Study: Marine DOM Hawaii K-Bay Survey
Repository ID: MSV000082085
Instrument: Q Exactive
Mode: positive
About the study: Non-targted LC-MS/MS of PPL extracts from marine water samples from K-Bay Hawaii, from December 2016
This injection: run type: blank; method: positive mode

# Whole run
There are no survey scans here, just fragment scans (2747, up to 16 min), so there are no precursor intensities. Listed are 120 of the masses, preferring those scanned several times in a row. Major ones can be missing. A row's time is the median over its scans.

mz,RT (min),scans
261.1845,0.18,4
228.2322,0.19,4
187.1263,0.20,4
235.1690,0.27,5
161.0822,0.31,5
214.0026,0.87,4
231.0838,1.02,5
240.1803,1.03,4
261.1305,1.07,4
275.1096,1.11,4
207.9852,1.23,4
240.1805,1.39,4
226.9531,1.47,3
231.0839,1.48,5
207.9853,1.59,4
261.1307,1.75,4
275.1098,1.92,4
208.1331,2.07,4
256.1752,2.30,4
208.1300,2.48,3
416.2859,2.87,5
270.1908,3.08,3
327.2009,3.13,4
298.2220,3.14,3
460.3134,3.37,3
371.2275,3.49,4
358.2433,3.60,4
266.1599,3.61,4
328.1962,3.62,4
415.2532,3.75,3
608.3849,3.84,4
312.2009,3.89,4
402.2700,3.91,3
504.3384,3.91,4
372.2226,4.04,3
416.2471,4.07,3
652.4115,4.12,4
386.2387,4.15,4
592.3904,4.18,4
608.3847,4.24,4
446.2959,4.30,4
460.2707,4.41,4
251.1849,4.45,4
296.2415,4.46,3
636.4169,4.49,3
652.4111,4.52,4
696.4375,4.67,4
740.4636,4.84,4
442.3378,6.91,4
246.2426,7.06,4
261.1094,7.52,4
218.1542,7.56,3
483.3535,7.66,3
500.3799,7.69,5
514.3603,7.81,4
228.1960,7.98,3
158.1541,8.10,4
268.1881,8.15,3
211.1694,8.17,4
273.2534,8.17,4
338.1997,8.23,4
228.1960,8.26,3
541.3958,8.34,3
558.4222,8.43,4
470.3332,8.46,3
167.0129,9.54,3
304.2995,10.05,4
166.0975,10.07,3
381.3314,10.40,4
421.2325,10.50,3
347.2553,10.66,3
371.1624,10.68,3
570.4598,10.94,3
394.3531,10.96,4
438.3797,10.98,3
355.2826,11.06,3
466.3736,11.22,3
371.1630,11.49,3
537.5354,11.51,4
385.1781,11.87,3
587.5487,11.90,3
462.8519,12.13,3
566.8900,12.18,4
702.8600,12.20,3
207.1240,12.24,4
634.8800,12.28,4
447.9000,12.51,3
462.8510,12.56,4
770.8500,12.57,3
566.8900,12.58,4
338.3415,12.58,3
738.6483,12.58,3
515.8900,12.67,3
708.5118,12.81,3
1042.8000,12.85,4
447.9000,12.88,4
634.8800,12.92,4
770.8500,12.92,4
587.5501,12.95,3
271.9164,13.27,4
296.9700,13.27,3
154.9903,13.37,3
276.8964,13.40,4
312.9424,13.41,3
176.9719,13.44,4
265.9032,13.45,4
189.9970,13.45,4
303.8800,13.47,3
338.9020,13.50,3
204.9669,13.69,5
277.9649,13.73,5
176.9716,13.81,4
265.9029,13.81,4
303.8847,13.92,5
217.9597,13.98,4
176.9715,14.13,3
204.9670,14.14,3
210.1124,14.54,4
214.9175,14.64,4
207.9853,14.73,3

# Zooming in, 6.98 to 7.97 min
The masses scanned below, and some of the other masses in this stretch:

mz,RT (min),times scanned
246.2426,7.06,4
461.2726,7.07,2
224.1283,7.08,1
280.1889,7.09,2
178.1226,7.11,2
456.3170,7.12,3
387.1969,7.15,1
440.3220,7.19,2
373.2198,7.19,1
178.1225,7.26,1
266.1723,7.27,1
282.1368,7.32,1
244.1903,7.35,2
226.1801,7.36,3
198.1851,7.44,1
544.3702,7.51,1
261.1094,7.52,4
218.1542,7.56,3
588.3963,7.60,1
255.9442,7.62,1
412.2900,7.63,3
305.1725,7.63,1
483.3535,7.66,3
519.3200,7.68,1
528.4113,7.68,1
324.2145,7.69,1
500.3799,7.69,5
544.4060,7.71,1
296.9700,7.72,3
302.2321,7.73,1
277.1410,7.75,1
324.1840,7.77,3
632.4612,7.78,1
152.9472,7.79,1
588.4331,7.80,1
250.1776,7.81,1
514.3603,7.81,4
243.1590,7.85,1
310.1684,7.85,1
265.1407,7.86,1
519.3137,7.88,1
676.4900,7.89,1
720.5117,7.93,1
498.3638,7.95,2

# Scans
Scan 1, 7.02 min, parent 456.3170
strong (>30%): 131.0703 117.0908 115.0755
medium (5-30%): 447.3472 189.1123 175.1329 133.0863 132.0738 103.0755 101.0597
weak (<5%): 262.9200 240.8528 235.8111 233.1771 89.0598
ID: Likely formula C21H42O9 ([M+NH4]+, ion C21H46NO9+). Likely class: Organooxygen compounds.
Peak formulas, by exact mass: 89.0598 C4H9O2+; 101.0597 C5H9O2+; 103.0755 C5H11O2+; 115.0755 C6H11O2+; 117.0908 C6H13O2+; 131.0703 C6H11O3+; 133.0863 C6H13O3+; 175.1329 C9H19O3+; 189.1123 C9H17O4+
Ranked candidates for C21H42O9 [M+NH4]+: CC(O)COC(C)COC(C)COC(C)COC(C)COC(C)COC(C)C(=O)O (in silico) (0.19); CC(O)COC(C)COC(C)COC(C)COC(C)COC(C)COCCC(=O)O (0.08); not listed (0.73)

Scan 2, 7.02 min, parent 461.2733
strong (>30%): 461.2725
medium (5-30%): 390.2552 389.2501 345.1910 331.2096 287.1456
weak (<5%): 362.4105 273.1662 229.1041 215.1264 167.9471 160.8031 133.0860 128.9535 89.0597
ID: Appears at about the same time as scan 1, and together they fit one molecule, C21H42O9, as [M+NH4]+ there and [M+Na]+ here. That would make the ion C21H42NaO9+.
Peak formulas, by exact mass: 89.0597 C4H9O2+; 133.0860 C6H13O3+; 215.1264 C9H20NaO4+; 229.1041 C9H18NaO5+; 273.1662 C12H26NaO5+; 287.1456 C12H24NaO6+; 331.2096 C15H32NaO6+; 389.2501 C18H38NaO7+ (C3H4O2 lost); 461.2725 C21H42NaO9+ (precursor)
Ranked candidates for C21H42O9 [M+Na]+: CCCCCCOCCOCCOCCOCCOCCOCCOCCC(=O)O (0.39); CC(O)COC(C)COC(C)COC(C)COC(C)COC(C)COCCC(=O)O (0.04); CC(O)COC(C)COC(C)COC(C)COC(C)COC(C)COC(C)C(=O)O (in silico) (0.03); not listed (0.54)

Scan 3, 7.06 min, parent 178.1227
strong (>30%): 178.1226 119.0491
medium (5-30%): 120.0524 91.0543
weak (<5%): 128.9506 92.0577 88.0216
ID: Ion formula C11H16NO+; adduct and structure open.
Peak formulas, by exact mass: 91.0543 C7H7+ (C4H9NO lost); 119.0491 C8H7O+ (C3H9N lost); 178.1226 C11H16NO+ (precursor)

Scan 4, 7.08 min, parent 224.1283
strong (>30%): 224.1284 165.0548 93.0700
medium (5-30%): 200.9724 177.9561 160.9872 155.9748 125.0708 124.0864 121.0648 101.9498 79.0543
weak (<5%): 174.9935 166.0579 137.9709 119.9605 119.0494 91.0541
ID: Ion formula C12H18NO3+; adduct and structure open.
Peak formulas, by exact mass: 79.0543 C6H7+; 91.0541 C7H7+; 93.0700 C7H9+; 119.0494 C8H7O+; 121.0648 C8H9O+; 165.0548 C9H9O3+ (C3H9N lost); 224.1284 C12H18NO3+ (precursor)

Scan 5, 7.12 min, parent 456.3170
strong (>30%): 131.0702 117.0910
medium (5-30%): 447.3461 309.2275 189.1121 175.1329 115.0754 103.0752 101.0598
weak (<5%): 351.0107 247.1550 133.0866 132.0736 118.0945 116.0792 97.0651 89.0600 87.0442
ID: Likely formula C21H42O9 ([M+NH4]+, ion C21H46NO9+). Likely class: Organooxygen compounds.
Peak formulas, by exact mass: 101.0598 C5H9O2+; 103.0752 C5H11O2+; 115.0754 C6H11O2+; 117.0910 C6H13O2+; 131.0702 C6H11O3+; 175.1329 C9H19O3+; 189.1121 C9H17O4+; 309.2275 C15H33O6+
Ranked candidates for C21H42O9 [M+NH4]+: CC(O)COC(C)COC(C)COC(C)COC(C)COC(C)COC(C)C(=O)O (in silico) (0.19); CC(O)COC(C)COC(C)COC(C)COC(C)COC(C)COCCC(=O)O (0.08); not listed (0.73)

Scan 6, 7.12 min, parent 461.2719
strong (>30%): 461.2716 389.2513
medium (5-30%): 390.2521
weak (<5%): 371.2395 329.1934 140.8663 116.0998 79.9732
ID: Comes out with scan 1, and the two masses fit one molecule, C21H42O9, as [M+NH4]+ there and [M+Na]+ here. So this ion is probably C21H42NaO9+.
Peak formulas, by exact mass: 329.1934 C15H30NaO6+; 371.2395 C18H36NaO6+ (C3H6O3 lost); 389.2513 C18H38NaO7+ (C3H4O2 lost); 461.2716 C21H42NaO9+ (precursor)
Ranked candidates for C21H42O9 [M+Na]+: CCCCCCOCCOCCOCCOCCOCCOCCOCCC(=O)O (0.49); CC(O)COC(C)COC(C)COC(C)COC(C)COC(C)COCCC(=O)O (0.04); CC(O)COC(C)COC(C)COC(C)COC(C)COC(C)COC(C)C(=O)O (in silico) (0.04); not listed (0.43)

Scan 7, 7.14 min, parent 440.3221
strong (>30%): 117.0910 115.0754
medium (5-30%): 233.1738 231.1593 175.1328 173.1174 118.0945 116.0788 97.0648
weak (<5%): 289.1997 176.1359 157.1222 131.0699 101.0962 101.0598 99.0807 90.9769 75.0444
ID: Likely formula C21H42O8 ([M+NH4]+, ion C21H46NO8+). Likely class: Organooxygen compounds.
Peak formulas, by exact mass: 97.0648 C6H9O+; 101.0962 C6H13O+; 115.0754 C6H11O2+; 117.0910 C6H13O2+; 173.1174 C9H17O3+; 175.1328 C9H19O3+; 231.1593 C12H23O4+; 233.1738 C12H25O4+
Ranked candidates for C21H42O8 [M+NH4]+: CC(O)COC(C)COC(C)COC(C)COC(C)COC(C)COCC1CO1 (in silico) (0.13); not listed (0.87)

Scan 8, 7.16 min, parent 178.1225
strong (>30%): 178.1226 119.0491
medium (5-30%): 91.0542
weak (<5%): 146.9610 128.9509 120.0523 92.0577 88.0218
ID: Ion formula C11H16NO+; adduct and structure open.
Peak formulas, by exact mass: 91.0542 C7H7+ (C4H9NO lost); 119.0491 C8H7O+ (C3H9N lost); 178.1226 C11H16NO+ (precursor)

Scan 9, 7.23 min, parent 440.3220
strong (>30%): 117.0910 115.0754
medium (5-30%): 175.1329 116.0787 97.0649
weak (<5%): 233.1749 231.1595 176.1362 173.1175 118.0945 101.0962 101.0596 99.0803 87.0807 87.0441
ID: Likely formula C21H42O8 ([M+NH4]+, ion C21H46NO8+). Likely class: Organooxygen compounds.
Peak formulas, by exact mass: 97.0649 C6H9O+; 115.0754 C6H11O2+; 117.0910 C6H13O2+; 173.1175 C9H17O3+; 175.1329 C9H19O3+; 231.1595 C12H23O4+
Ranked candidates for C21H42O8 [M+NH4]+: CC(O)COC(C)COC(C)COC(C)COC(C)COC(C)COCC1CO1 (in silico) (0.13); not listed (0.87)

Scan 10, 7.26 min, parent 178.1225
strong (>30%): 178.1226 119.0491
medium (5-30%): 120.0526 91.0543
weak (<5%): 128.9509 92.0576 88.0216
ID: Ion formula C11H16NO+; adduct and structure open.
Peak formulas, by exact mass: 91.0543 C7H7+ (C4H9NO lost); 119.0491 C8H7O+ (C3H9N lost); 178.1226 C11H16NO+ (precursor)

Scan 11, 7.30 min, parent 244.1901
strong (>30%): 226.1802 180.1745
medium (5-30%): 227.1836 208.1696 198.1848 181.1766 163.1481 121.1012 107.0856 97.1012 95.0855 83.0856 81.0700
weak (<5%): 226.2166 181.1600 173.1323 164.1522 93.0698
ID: Likely formula C13H25NO3 ([M+H]+, ion C13H26NO3+). Likely class: Fatty Acyls.
Peak formulas, by exact mass: 81.0700 C6H9+; 83.0856 C6H11+; 95.0855 C7H11+; 97.1012 C7H13+; 107.0856 C8H11+; 121.1012 C9H13+; 163.1481 C12H19+; 173.1323 C13H17+; 180.1745 C12H22N+ (CH2O2 + H2O lost); 198.1848 C12H24NO+ (CH2O2 lost); 208.1696 C13H22NO+ (2 H2O lost); 226.1802 C13H24NO2+ (H2O lost)
Ranked candidates for C13H25NO3 [M+H]+: 13-amino-13-oxotridecanoic acid, NC(=O)CCCCCCCCCCCC(=O)O (in silico) (0.21); not listed (0.79)

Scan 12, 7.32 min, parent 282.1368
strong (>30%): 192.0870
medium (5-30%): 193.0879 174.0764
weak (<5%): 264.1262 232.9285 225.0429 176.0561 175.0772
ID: Candidate ion formulas, none certain: C11H24NO5S+ 0.86. Top candidate: [M+H]+ of C11H23NO5S. Under C11H24NO5S+: assigned product ions: 192.0870 C7H14NO5+, 176.0561 C6H10NO5+, 174.0764 C7H12NO4+.

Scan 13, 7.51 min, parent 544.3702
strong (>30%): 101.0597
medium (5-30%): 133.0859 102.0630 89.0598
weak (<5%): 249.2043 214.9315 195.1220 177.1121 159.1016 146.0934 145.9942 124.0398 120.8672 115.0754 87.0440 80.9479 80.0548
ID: Candidate ion formulas, none certain: C25H54NO11+ 0.15. Fragments with one fitting formula: 133.0859 C6H13O3+, 101.0597 C5H9O2+, 89.0598 C4H9O2+.

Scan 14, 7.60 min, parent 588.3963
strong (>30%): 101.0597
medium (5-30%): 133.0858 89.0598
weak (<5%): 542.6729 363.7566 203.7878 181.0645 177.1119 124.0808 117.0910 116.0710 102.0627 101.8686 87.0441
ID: Fragments with one fitting formula: 101.0597 C5H9O2+, 89.0598 C4H9O2+.

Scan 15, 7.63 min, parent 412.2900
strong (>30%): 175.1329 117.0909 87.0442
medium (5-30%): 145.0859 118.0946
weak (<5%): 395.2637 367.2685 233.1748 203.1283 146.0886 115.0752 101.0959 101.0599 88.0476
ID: Likely formula C19H38O8 ([M+NH4]+, ion C19H42NO8+).
Peak formulas, by exact mass: 87.0442 C4H7O2+; 101.0599 C5H9O2+; 117.0909 C6H13O2+; 145.0859 C7H13O3+; 175.1329 C9H19O3+; 203.1283 C10H19O4+; 233.1748 C12H25O4+; 395.2637 C19H39O8+ (NH3 lost)
Ranked candidates for C19H38O8 [M+NH4]+: CC(O)COC(C)COC(C)COC(C)COC(C)COC(C)COC=O (in silico) (0.14); CC(COC(C)COC(C)COC(C)COC(C)COC(C)CO)OC=O (in silico) (0.06); not listed (0.80)

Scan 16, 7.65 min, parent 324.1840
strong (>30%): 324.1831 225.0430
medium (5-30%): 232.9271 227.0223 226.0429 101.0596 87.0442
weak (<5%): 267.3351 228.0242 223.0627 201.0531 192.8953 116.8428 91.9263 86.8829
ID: Reads as siloxane background ion.

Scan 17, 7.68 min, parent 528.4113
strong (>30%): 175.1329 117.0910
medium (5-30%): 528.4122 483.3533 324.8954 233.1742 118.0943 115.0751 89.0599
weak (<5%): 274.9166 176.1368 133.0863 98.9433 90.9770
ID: Likely formula C26H54O9 ([M+NH4]+, ion C26H58NO9+). Likely class: Organooxygen compounds.
Peak formulas, by exact mass: 89.0599 C4H9O2+; 115.0751 C6H11O2+; 117.0910 C6H13O2+; 133.0863 C6H13O3+; 175.1329 C9H19O3+; 233.1742 C12H25O4+; 483.3533 C24H51O9+ (C2H7N lost); 528.4122 C26H58NO9+ (precursor)
Ranked candidates for C26H54O9 [M+NH4]+: CCOC(C)COC(C)COC(C)COC(C)COC(C)COC(C)COC(C)COC(C)CO (0.24); CCOCC(C)OCC(C)OCC(C)OCC(C)OCC(C)OCC(C)OCC(C)OCC(C)O (0.17); not listed (0.59)

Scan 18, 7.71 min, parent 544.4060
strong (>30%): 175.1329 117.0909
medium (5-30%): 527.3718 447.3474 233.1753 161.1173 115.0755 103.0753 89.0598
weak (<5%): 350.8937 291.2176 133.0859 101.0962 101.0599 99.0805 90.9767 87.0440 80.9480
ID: Likely formula C26H54O10 ([M+NH4]+, ion C26H58NO10+).
Peak formulas, by exact mass: 89.0598 C4H9O2+; 101.0599 C5H9O2+; 103.0753 C5H11O2+; 115.0755 C6H11O2+; 117.0909 C6H13O2+; 133.0859 C6H13O3+; 161.1173 C8H17O3+; 175.1329 C9H19O3+; 233.1753 C12H25O4+
Ranked candidates for C26H54O10 [M+NH4]+: CC(O)COC(C)COC(C)COC(C)COC(C)COC(C)COC(C)COC(C)COCCO (in silico) (0.10); CC(CO)OCC(C)OCC(C)OCC(C)OCC(C)OCC(C)OCC(C)OCC(C)OCCO (in silico) (0.05); not listed (0.85)

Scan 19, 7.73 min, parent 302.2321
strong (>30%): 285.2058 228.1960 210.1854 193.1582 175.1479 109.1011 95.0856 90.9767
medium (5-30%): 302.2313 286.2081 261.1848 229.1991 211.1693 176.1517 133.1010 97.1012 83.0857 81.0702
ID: Tentative composition C16H32NO4+. This ion alone may not settle the call.
Peak formulas, by exact mass: 81.0702 C6H9+; 83.0857 C6H11+; 95.0856 C7H11+; 97.1012 C7H13+; 109.1011 C8H13+; 133.1010 C10H13+; 175.1479 C13H19+; 193.1582 C13H21O+; 210.1854 C13H24NO+ (C3H8O3 lost); 211.1693 C13H23O2+ (C3H9NO2 lost); 228.1960 C13H26NO2+ (C3H6O2 lost); 285.2058 C16H29O4+ (NH3 lost); 302.2313 C16H32NO4+ (precursor)

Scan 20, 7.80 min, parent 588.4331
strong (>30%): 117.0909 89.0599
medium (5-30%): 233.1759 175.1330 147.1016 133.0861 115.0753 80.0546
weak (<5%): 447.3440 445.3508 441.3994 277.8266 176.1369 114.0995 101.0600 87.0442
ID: Fragments with one fitting formula: 147.1016 C7H15O3+, 133.0861 C6H13O3+, 117.0909 C6H13O2+, 115.0753 C6H11O2+, 89.0599 C4H9O2+.

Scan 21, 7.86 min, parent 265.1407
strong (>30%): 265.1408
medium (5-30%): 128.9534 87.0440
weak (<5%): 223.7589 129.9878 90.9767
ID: Ion formula C13H22NaO4+; adduct and structure open. This ion alone may not settle the call.

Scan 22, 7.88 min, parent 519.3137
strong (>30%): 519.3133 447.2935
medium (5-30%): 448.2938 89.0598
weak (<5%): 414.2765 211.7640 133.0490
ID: Likely formula C24H48O10 ([M+Na]+, ion C24H48NaO10+). Likely class: Carboxylic acids and derivatives.
Peak formulas, by exact mass: 89.0598 C4H9O2+; 133.0490 C5H9O4+; 519.3133 C24H48NaO10+ (precursor)
Ranked candidates for C24H48O10 [M+Na]+: CC(O)COC(C)COC(C)COC(C)COC(C)COC(C)COC(C)COCCC(=O)O (0.22); CC(O)COC(C)COC(C)COC(C)COC(C)COC(C)COC(C)COC(C)C(=O)O (in silico) (0.04); CCCCCCCOCCOCCOCCOCCOCCOCCOCCOCCC(=O)O (0.03); CC(CO)OCC(C)OCC(C)OCC(C)OCC(C)OCC(C)OCC(C)OCCC(=O)O (in silico) (0.03); not listed (0.68)

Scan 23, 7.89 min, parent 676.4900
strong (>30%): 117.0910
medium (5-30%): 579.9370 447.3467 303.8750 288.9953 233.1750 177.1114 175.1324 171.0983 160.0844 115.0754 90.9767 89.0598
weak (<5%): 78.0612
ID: Tentative composition C36H71NO8P+.
Peak formulas, by exact mass: 115.0754 C6H11O2+; 117.0910 C6H13O2+; 175.1324 C9H19O3+; 233.1750 C12H25O4+

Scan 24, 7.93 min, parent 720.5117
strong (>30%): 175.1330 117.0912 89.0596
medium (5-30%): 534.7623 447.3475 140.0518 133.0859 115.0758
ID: Fragments with one fitting formula: 133.0859 C6H13O3+, 117.0912 C6H13O2+, 115.0758 C6H11O2+, 89.0596 C4H9O2+.

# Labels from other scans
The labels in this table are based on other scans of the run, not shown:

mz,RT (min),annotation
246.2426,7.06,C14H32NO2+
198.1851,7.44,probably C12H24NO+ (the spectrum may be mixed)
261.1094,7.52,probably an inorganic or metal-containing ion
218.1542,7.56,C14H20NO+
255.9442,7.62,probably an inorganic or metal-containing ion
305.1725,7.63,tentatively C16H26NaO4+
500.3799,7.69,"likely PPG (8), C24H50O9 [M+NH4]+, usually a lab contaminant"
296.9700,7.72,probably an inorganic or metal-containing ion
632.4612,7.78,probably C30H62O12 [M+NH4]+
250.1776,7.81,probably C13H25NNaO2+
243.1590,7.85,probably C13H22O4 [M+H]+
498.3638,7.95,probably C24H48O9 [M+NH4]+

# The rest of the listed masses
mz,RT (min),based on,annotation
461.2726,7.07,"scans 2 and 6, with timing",probably [M+Na]+ of the molecule that gives 456.3170 (C21H42O9)
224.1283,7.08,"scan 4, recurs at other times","C12H18NO3+ (perhaps background, or a peak's tail)"
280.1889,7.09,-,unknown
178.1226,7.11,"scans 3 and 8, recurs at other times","C11H16NO+ (perhaps background, or a peak's tail)"
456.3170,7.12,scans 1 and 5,probably C21H42O9 [M+NH4]+
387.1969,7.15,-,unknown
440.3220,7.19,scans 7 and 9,probably C21H42O8 [M+NH4]+
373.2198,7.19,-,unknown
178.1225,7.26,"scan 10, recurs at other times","C11H16NO+ (perhaps background, or a peak's tail)"
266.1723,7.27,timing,probably [M+Na]+ of the molecule that gives 244.1903 (C13H25NO3)
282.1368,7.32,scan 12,unknown
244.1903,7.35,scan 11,probably C13H25NO3 [M+H]+
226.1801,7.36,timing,probably [M+H-H2O]+ of the molecule that gives 244.1903 (C13H25NO3)
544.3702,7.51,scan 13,unknown
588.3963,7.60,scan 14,unknown
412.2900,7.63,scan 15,probably C19H38O8 [M+NH4]+
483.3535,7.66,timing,"probably [M+H]+ of the molecule that gives 500.3799 (likely PPG (8)), usually a lab contaminant"
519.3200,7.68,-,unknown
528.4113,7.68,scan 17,probably C26H54O9 [M+NH4]+
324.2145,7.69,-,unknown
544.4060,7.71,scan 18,probably C26H54O10 [M+NH4]+
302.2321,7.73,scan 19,tentatively C16H32NO4+
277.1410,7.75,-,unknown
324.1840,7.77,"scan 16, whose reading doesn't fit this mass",unknown
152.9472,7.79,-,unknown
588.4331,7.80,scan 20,unknown
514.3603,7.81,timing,probably [M+NH4]+ of the molecule that gives 519.3137 (C24H48O10)
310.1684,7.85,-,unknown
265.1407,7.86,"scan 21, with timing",probably [M+Na]+ of the molecule that gives 243.1590 (C13H22O4)
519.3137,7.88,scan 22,probably C24H48O10 [M+Na]+
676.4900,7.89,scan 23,tentatively C36H71NO8P+
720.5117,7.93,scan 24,unknown

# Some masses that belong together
- At 7.12 min, 2 masses probably come from one molecule, C21H42O9: 456.3170 [M+NH4]+ and 461.2726 [M+Na]+.
- At 7.35 min, 3 masses probably come from one molecule, C13H25NO3: 244.1903 [M+H]+, 266.1723 [M+Na]+ and 226.1801 [M+H-H2O]+.
- At 7.69 min, 2 masses probably come from one molecule, likely PPG (8) (C24H50O9), usually a lab contaminant: 500.3799 [M+NH4]+ and 483.3535 [M+H]+.
- At 7.85 min, 2 masses probably come from one molecule, C13H22O4: 243.1590 [M+H]+ and 265.1407 [M+Na]+.
- At 7.88 min, 2 masses probably come from one molecule, C24H48O10: 519.3137 [M+Na]+ and 514.3603 [M+NH4]+.